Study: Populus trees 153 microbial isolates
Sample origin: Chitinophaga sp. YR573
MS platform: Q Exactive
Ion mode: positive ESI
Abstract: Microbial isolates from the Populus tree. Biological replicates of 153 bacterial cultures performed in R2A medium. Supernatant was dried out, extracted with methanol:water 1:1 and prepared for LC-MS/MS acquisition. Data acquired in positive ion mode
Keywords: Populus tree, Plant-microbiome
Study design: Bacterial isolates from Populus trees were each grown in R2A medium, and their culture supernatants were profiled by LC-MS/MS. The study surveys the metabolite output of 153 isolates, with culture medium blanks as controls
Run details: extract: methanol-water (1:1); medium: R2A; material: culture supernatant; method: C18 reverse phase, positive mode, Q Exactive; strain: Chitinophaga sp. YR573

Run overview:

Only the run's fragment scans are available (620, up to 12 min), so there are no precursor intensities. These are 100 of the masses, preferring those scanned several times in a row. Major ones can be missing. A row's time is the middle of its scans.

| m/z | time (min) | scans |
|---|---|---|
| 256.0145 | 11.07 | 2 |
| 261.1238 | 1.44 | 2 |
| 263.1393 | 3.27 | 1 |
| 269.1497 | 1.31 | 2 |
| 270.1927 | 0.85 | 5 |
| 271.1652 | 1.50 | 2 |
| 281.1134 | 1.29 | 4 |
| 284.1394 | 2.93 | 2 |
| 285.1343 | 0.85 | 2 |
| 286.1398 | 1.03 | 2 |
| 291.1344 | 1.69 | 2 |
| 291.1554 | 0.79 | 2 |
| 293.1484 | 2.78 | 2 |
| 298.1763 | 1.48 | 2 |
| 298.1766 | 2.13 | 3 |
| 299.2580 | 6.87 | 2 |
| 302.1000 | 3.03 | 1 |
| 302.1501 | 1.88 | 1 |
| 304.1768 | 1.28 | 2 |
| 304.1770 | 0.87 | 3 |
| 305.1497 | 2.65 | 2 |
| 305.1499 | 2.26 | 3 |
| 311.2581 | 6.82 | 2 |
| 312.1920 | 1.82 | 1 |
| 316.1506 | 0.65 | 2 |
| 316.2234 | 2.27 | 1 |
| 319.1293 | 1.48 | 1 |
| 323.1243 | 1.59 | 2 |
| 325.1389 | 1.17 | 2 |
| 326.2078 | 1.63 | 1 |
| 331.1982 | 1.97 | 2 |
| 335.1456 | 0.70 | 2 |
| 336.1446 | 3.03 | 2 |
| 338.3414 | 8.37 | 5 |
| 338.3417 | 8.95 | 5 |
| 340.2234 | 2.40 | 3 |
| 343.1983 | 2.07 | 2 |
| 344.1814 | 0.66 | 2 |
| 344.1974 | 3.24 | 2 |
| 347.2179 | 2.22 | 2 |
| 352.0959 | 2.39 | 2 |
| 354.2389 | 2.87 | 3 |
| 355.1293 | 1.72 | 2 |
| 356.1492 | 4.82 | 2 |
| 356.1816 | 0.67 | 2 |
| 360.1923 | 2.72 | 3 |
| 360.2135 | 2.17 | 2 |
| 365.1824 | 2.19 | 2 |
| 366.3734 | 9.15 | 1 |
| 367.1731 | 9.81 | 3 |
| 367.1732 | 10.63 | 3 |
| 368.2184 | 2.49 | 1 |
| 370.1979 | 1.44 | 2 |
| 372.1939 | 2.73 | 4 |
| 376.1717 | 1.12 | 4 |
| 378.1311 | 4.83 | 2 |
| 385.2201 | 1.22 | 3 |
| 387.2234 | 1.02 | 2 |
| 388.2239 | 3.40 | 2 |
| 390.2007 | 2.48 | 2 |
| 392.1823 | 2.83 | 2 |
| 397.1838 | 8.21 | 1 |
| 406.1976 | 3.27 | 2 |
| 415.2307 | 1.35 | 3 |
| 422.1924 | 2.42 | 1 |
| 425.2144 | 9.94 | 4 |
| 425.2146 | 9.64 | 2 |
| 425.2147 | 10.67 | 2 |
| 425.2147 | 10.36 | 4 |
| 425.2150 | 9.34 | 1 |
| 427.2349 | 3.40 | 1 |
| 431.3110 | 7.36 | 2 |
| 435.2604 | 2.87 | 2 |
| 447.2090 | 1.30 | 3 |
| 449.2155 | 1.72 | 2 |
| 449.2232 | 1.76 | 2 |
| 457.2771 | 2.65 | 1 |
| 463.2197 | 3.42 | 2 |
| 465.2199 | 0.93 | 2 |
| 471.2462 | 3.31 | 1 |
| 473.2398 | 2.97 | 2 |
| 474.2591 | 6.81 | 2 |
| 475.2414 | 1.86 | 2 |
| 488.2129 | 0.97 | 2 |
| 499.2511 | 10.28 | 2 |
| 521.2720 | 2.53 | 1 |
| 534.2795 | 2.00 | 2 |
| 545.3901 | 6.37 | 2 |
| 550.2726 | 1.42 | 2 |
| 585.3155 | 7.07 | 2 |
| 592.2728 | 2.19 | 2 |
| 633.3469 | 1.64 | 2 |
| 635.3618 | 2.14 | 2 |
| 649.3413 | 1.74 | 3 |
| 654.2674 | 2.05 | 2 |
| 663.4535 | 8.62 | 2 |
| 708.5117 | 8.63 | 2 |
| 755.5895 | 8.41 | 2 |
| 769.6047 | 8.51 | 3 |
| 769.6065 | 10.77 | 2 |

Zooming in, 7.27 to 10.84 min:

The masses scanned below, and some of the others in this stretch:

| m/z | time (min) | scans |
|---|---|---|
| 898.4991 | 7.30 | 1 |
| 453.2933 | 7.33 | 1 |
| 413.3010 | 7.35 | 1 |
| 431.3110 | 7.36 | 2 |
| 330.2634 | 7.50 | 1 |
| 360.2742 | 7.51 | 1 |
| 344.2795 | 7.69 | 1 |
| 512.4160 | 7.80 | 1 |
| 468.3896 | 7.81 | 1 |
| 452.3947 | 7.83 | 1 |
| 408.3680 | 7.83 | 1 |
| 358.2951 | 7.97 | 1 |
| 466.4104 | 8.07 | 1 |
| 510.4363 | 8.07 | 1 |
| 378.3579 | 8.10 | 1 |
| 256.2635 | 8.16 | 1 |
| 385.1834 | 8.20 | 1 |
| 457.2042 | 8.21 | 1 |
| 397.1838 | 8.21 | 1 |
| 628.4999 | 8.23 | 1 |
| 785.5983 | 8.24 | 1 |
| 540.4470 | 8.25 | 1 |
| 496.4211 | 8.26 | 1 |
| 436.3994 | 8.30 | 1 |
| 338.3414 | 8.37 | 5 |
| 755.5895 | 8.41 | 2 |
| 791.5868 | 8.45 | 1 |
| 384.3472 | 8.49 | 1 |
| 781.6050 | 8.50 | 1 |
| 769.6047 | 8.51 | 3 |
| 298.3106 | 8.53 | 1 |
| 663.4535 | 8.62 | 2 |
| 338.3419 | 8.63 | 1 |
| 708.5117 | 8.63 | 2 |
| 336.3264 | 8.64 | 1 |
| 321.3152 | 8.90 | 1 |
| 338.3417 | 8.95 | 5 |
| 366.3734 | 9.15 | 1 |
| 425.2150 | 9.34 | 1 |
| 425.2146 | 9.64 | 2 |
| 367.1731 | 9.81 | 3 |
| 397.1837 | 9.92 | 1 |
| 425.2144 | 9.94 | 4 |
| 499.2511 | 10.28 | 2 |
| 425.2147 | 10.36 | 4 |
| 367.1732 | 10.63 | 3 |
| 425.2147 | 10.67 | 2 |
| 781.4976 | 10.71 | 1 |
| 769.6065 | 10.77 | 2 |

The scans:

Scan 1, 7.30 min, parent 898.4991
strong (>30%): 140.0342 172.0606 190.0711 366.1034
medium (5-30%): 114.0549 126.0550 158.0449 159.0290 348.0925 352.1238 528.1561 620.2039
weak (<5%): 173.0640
Small ions: 159.0290 C6H7O5+, 158.0449 C6H8NO4+, 140.0342 C6H6NO3+, 126.0550 C6H8NO2+, 114.0549 C5H8NO2+.

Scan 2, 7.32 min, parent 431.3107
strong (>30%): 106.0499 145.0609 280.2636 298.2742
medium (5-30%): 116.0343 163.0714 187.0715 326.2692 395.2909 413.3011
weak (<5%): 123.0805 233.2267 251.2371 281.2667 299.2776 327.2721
Ion C22H43N2O6+, likely [M+H]+ of C22H42N2O6; structure open.

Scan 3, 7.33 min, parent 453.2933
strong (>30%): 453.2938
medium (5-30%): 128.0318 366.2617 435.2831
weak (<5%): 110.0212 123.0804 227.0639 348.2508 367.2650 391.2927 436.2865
Comes out with scan 2, and the two masses fit one molecule, C22H42N2O6, as [M+H]+ there and [M+Na]+ here. So this ion is probably C22H42N2NaO6+.
Chance of each structure for C22H42N2O6 [M+Na]+: N-3-hydroxy-13-methyl-hexadecanoyl glycyl-serine, CC(C)CCCCCCCCCCCC(O)CC(=O)NCC(=O)NC(CO)C(=O)O 25% | CCCCCCCCCCCCCCC(O)CC(=O)NCC(=O)NC(CO)C(=O)O (in silico) 6% | CCCC(C)CCCCCCCCCC(O)CC(=O)NCC(=O)NC(CO)C(=O)O 4% | other 65%

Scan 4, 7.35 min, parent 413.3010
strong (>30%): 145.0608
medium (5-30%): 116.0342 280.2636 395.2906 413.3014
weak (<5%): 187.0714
Elutes with scan 2, and together they fit one molecule, C22H42N2O6, as [M+H]+ there and [M+H-H2O]+ here. The ion is then C22H41N2O5+.

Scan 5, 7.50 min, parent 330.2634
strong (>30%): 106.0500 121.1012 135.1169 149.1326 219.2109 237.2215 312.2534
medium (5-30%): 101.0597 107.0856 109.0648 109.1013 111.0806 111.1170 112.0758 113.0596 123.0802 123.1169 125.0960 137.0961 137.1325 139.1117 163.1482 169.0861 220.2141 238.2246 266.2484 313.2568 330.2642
Peaks explained: 312.2534 C18H34NO3+, 219.2109 C16H27+, 135.1169 C10H15+, 106.0500 C3H8NO3+. Ion C18H36NO4+, likely [M+H]+ of C18H35NO4; structure open.

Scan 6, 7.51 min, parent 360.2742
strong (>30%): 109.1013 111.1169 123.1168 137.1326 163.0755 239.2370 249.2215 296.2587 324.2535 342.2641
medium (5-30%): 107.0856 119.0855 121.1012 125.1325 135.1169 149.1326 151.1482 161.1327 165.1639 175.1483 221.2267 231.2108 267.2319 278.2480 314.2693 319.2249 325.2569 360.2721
Assigned product ions: 324.2535 C19H34NO3+, 249.2215 C17H29O+, 109.1013 C8H13+. Ion C19H38NO5+, likely [M+H]+ of C19H37NO5; structure open.

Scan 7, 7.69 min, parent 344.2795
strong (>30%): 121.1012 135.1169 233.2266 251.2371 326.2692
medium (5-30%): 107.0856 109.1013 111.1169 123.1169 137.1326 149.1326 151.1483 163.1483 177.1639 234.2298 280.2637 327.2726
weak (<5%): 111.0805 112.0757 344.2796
Assigned ions: 326.2692 C19H36NO3+, 233.2266 C17H29+, 121.1012 C9H13+. The ion is C19H38NO4+.

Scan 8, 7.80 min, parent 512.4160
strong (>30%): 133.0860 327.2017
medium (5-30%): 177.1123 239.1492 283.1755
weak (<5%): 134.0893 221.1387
Ion C26H58NO8+, likely [M+NH4]+ of C26H54O8; structure open.
Chance of each structure for C26H54O8 [M+NH4]+: Dodecylheptaglycol, CCCCCCCCCCCCOCCOCCOCCOCCOCCOCCOCCO 38% | CCCCCCCCCCC(C)OCCOCCOCCOCCOCCOCCOCCO (in silico) 4% | CCCCCCCC(CCCC)OCCOCCOCCOCCOCCOCCOCCO 4% | other 54%

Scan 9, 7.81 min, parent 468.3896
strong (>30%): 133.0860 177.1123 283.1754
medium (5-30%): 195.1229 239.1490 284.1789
Ion C24H54NO7+, likely [M+NH4]+ of C24H50O7; structure open.

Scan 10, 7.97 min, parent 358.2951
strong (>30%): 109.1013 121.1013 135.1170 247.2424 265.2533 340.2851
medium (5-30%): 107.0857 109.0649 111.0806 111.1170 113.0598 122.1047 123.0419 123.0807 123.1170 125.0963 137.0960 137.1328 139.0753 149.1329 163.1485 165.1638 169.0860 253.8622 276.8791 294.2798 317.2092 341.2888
Assigned ions: 340.2851 C20H38NO3+, 247.2424 C18H31+, 135.1170 C10H15+, 121.1013 C9H13+. The ion is C20H40NO4+.

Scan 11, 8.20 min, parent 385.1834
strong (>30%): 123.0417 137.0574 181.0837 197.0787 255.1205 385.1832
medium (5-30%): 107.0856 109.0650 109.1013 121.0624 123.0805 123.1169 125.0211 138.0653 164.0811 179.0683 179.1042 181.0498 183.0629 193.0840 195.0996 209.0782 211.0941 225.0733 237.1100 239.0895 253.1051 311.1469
Ion formula probably C17H30NaO8+.

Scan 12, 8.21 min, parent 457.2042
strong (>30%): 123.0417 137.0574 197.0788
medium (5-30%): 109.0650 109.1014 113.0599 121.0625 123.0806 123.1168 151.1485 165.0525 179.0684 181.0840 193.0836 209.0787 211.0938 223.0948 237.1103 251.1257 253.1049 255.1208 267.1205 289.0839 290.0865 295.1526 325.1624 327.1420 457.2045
Mass differences fit C5H8O4 to 325.1624, C6H10O5 to 295.1526. Ion C20H34NaO10+, likely [M+Na]+ of C20H34O10; structure open.

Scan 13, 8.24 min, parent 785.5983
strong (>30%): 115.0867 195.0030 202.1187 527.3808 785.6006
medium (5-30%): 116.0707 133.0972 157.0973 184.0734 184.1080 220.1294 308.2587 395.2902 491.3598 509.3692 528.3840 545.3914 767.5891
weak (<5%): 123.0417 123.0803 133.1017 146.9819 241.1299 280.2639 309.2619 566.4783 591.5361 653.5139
Mass differences fit H2O to 767.5891. Small ions: 157.0973 C7H13N2O2+, 133.0972 C5H13N2O2+, 116.0707 C5H10NO2+, 115.0867 C5H11N2O+.

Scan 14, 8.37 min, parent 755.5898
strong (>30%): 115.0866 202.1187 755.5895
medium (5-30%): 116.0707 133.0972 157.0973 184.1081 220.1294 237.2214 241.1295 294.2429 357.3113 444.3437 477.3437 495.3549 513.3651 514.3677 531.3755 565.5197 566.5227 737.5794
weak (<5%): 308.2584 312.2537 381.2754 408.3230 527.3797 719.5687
Mass differences fit H2O to 737.5794. Tentatively CC(C)CCCCCCCCCCCC(=O)OC(CCCCCCCCCCC(C)C)CC(=O)NCC(=O)NC(CO)C(=O)NC(CCCN)C(=O)O or a related isomer (C41H78N4O8, [M+H]+).
Chance of each structure for C41H78N4O8 [M+H]+: CC(C)CCCCCCCCCCCC(=O)OC(CCCCCCCCCCC(C)C)CC(=O)NCC(=O)NC(CO)C(=O)NC(CCCN)C(=O)O 10% | other 90%

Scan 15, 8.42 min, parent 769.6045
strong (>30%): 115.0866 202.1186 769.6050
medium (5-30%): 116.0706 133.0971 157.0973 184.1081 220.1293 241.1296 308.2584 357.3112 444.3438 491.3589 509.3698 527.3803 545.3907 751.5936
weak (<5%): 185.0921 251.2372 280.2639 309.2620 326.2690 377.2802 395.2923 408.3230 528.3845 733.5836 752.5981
Mass differences fit H2O to 751.5936. Assigned ions: 527.3803 C27H51N4O6+, 308.2584 C19H34NO2+, 220.1293 C8H18N3O4+, 202.1186 C8H16N3O3+, 133.0971 C5H13N2O2+, 115.0866 C5H11N2O+. Tentatively CC(C)CCCCCCCCCCCC(=O)OC(CCCCCCCCCCCC(C)C)CC(=O)NCC(=O)NC(CO)C(=O)NC(CCCN)C(=O)O or a related isomer (C42H80N4O8, [M+H]+).
Chance of each structure for C42H80N4O8 [M+H]+: CC(C)CCCCCCCCCCCC(=O)OC(CCCCCCCCCCCC(C)C)CC(=O)NCC(=O)NC(CO)C(=O)NC(CCCN)C(=O)O 31% | other 69%

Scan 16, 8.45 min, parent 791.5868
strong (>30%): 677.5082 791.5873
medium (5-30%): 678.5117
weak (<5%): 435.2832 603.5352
Elutes with scan 15, and the two masses fit one molecule, C42H80N4O8, as [M+H]+ there and [M+Na]+ here. So this ion is probably C42H80N4NaO8+.

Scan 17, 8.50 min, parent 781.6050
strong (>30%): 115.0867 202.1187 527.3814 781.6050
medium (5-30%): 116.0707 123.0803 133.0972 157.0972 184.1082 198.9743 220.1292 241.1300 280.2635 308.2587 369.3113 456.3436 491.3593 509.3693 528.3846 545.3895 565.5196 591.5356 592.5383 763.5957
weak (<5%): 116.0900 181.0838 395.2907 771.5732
Mass differences fit H2O to 763.5957. Small ions: 157.0972 C7H13N2O2+, 133.0972 C5H13N2O2+, 123.0803 C8H11O+, 116.0707 C5H10NO2+, 115.0867 C5H11N2O+.

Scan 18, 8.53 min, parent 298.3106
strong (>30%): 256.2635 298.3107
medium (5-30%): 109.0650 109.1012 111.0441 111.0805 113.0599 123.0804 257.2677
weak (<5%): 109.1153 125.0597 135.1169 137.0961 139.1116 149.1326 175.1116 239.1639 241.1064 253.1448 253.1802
The ion is C19H40NO+.
Chance of each structure for C19H39NO [M+H]+: Hexadecanoic acid propylamide, CCCCCCCCCCCCCCCC(=O)NCCC 12% | Palmitoylisopropylamide, CCCCCCCCCCCCCCCC(=O)NC(C)C 4% | other 84%

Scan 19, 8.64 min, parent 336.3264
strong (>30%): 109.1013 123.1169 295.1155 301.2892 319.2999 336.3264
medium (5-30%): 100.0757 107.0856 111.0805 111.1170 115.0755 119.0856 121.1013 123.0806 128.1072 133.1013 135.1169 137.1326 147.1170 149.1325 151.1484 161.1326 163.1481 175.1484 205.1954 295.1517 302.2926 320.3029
Assigned ions: 319.2999 C22H39O+, 301.2892 C22H37+, 135.1169 C10H15+, 123.1169 C9H15+, 121.1013 C9H13+, 109.1013 C8H13+. The ion is C22H42NO+.

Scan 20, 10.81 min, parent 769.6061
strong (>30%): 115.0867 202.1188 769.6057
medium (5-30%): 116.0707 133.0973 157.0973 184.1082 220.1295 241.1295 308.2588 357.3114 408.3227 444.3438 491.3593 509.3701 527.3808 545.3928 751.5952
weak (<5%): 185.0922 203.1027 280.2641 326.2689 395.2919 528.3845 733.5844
Mass differences fit H2O to 751.5952. Tentatively CC(C)CCCCCCCCCCCC(=O)OC(CCCCCCCCCCCC(C)C)CC(=O)NCC(=O)NC(CO)C(=O)NC(CCCN)C(=O)O or a related isomer (C42H80N4O8, [M+H]+).
Chance of each structure for C42H80N4O8 [M+H]+: CC(C)CCCCCCCCCCCC(=O)OC(CCCCCCCCCCCC(C)C)CC(=O)NCC(=O)NC(CO)C(=O)NC(CCCN)C(=O)O 21% | other 79%

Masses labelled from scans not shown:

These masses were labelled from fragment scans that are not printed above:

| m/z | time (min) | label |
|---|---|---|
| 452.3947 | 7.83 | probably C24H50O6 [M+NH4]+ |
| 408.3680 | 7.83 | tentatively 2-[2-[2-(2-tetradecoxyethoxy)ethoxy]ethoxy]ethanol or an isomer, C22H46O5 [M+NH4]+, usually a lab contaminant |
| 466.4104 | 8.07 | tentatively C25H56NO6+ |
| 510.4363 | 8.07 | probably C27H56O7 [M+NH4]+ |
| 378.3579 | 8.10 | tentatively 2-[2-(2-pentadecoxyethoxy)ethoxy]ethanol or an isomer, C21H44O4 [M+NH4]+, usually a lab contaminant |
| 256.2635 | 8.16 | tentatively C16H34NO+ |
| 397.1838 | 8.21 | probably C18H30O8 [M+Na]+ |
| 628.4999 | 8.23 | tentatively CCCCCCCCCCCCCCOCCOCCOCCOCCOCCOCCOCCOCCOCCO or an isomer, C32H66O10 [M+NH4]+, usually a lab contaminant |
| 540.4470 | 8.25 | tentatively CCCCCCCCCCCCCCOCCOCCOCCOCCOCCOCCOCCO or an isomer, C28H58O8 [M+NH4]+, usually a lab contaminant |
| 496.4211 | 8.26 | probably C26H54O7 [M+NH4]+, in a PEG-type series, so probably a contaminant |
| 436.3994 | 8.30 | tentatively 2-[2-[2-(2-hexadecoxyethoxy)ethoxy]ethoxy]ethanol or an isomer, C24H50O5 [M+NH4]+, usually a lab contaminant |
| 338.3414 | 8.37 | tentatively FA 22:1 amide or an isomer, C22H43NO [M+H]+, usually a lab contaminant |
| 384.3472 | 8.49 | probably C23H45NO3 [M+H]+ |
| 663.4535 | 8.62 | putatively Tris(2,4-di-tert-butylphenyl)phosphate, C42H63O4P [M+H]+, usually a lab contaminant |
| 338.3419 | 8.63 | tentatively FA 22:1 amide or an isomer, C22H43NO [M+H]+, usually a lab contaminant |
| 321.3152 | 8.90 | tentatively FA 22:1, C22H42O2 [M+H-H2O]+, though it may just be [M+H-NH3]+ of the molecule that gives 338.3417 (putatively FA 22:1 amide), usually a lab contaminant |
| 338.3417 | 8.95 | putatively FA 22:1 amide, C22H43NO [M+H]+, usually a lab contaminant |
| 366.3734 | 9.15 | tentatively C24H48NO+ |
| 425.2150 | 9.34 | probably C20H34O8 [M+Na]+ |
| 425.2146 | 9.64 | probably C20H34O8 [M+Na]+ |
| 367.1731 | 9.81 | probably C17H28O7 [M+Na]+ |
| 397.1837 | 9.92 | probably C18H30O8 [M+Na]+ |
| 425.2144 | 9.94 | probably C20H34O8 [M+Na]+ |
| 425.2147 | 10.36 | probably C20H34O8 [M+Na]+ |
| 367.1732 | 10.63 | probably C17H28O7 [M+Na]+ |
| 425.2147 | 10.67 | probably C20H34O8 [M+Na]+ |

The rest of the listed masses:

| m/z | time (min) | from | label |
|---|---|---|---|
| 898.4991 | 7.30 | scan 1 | unlabelled |
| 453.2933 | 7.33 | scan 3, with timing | probably [M+Na]+ of the molecule that gives 431.3110 (C22H42N2O6) |
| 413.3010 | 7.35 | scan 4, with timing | probably [M+H-H2O]+ of the molecule that gives 431.3110 (C22H42N2O6) |
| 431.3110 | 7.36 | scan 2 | probably C22H42N2O6 [M+H]+ |
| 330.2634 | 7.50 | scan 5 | probably C18H35NO4 [M+H]+ |
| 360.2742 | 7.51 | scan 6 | probably C19H37NO5 [M+H]+ |
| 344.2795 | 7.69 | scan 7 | C19H38NO4+ |
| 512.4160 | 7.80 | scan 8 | probably C26H54O8 [M+NH4]+ |
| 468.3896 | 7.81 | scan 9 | probably C24H50O7 [M+NH4]+ |
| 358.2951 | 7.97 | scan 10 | C20H40NO4+ |
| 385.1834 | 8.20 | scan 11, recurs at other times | tentatively C17H30NaO8+ (perhaps background, or a peak's tail) |
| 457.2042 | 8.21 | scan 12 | probably C20H34O10 [M+Na]+ |
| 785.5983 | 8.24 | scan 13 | unlabelled |
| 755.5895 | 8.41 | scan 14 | tentatively CC(C)CCCCCCCCCCCC(=O)OC(CCCCCCCCCCC(C)C)CC(=O)NCC(=O)NC(CO)C(=O)NC(CCCN)C(=O)O or an isomer, C41H78N4O8 [M+H]+ |
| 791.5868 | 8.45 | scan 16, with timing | probably [M+Na]+ of the molecule that gives 769.6047 (C42H80N4O8) |
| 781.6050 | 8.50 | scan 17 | unlabelled |
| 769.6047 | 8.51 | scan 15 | tentatively CC(C)CCCCCCCCCCCC(=O)OC(CCCCCCCCCCCC(C)C)CC(=O)NCC(=O)NC(CO)C(=O)NC(CCCN)C(=O)O or an isomer, C42H80N4O8 [M+H]+ |
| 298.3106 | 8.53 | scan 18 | C19H40NO+ |
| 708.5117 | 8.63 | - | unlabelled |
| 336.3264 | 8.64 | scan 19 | C22H42NO+ |
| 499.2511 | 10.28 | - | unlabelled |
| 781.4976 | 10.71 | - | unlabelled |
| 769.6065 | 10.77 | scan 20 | tentatively CC(C)CCCCCCCCCCCC(=O)OC(CCCCCCCCCCCC(C)C)CC(=O)NCC(=O)NC(CO)C(=O)NC(CCCN)C(=O)O or an isomer, C42H80N4O8 [M+H]+ |

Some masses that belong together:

- At 7.36 min, 3 masses probably come from one molecule, C22H42N2O6: 431.3110 [M+H]+, 453.2933 [M+Na]+ and 413.3010 [M+H-H2O]+.
- At 8.51 min, 2 masses probably come from one molecule, tentatively CC(C)CCCCCCCCCCCC(=O)OC(CCCCCCCCCCCC(C)C)CC(=O)NCC(=O)NC(CO)C(=O)NC(CCCN)C(=O)O or an isomer (C42H80N4O8): 769.6047 [M+H]+ and 791.5868 [M+Na]+.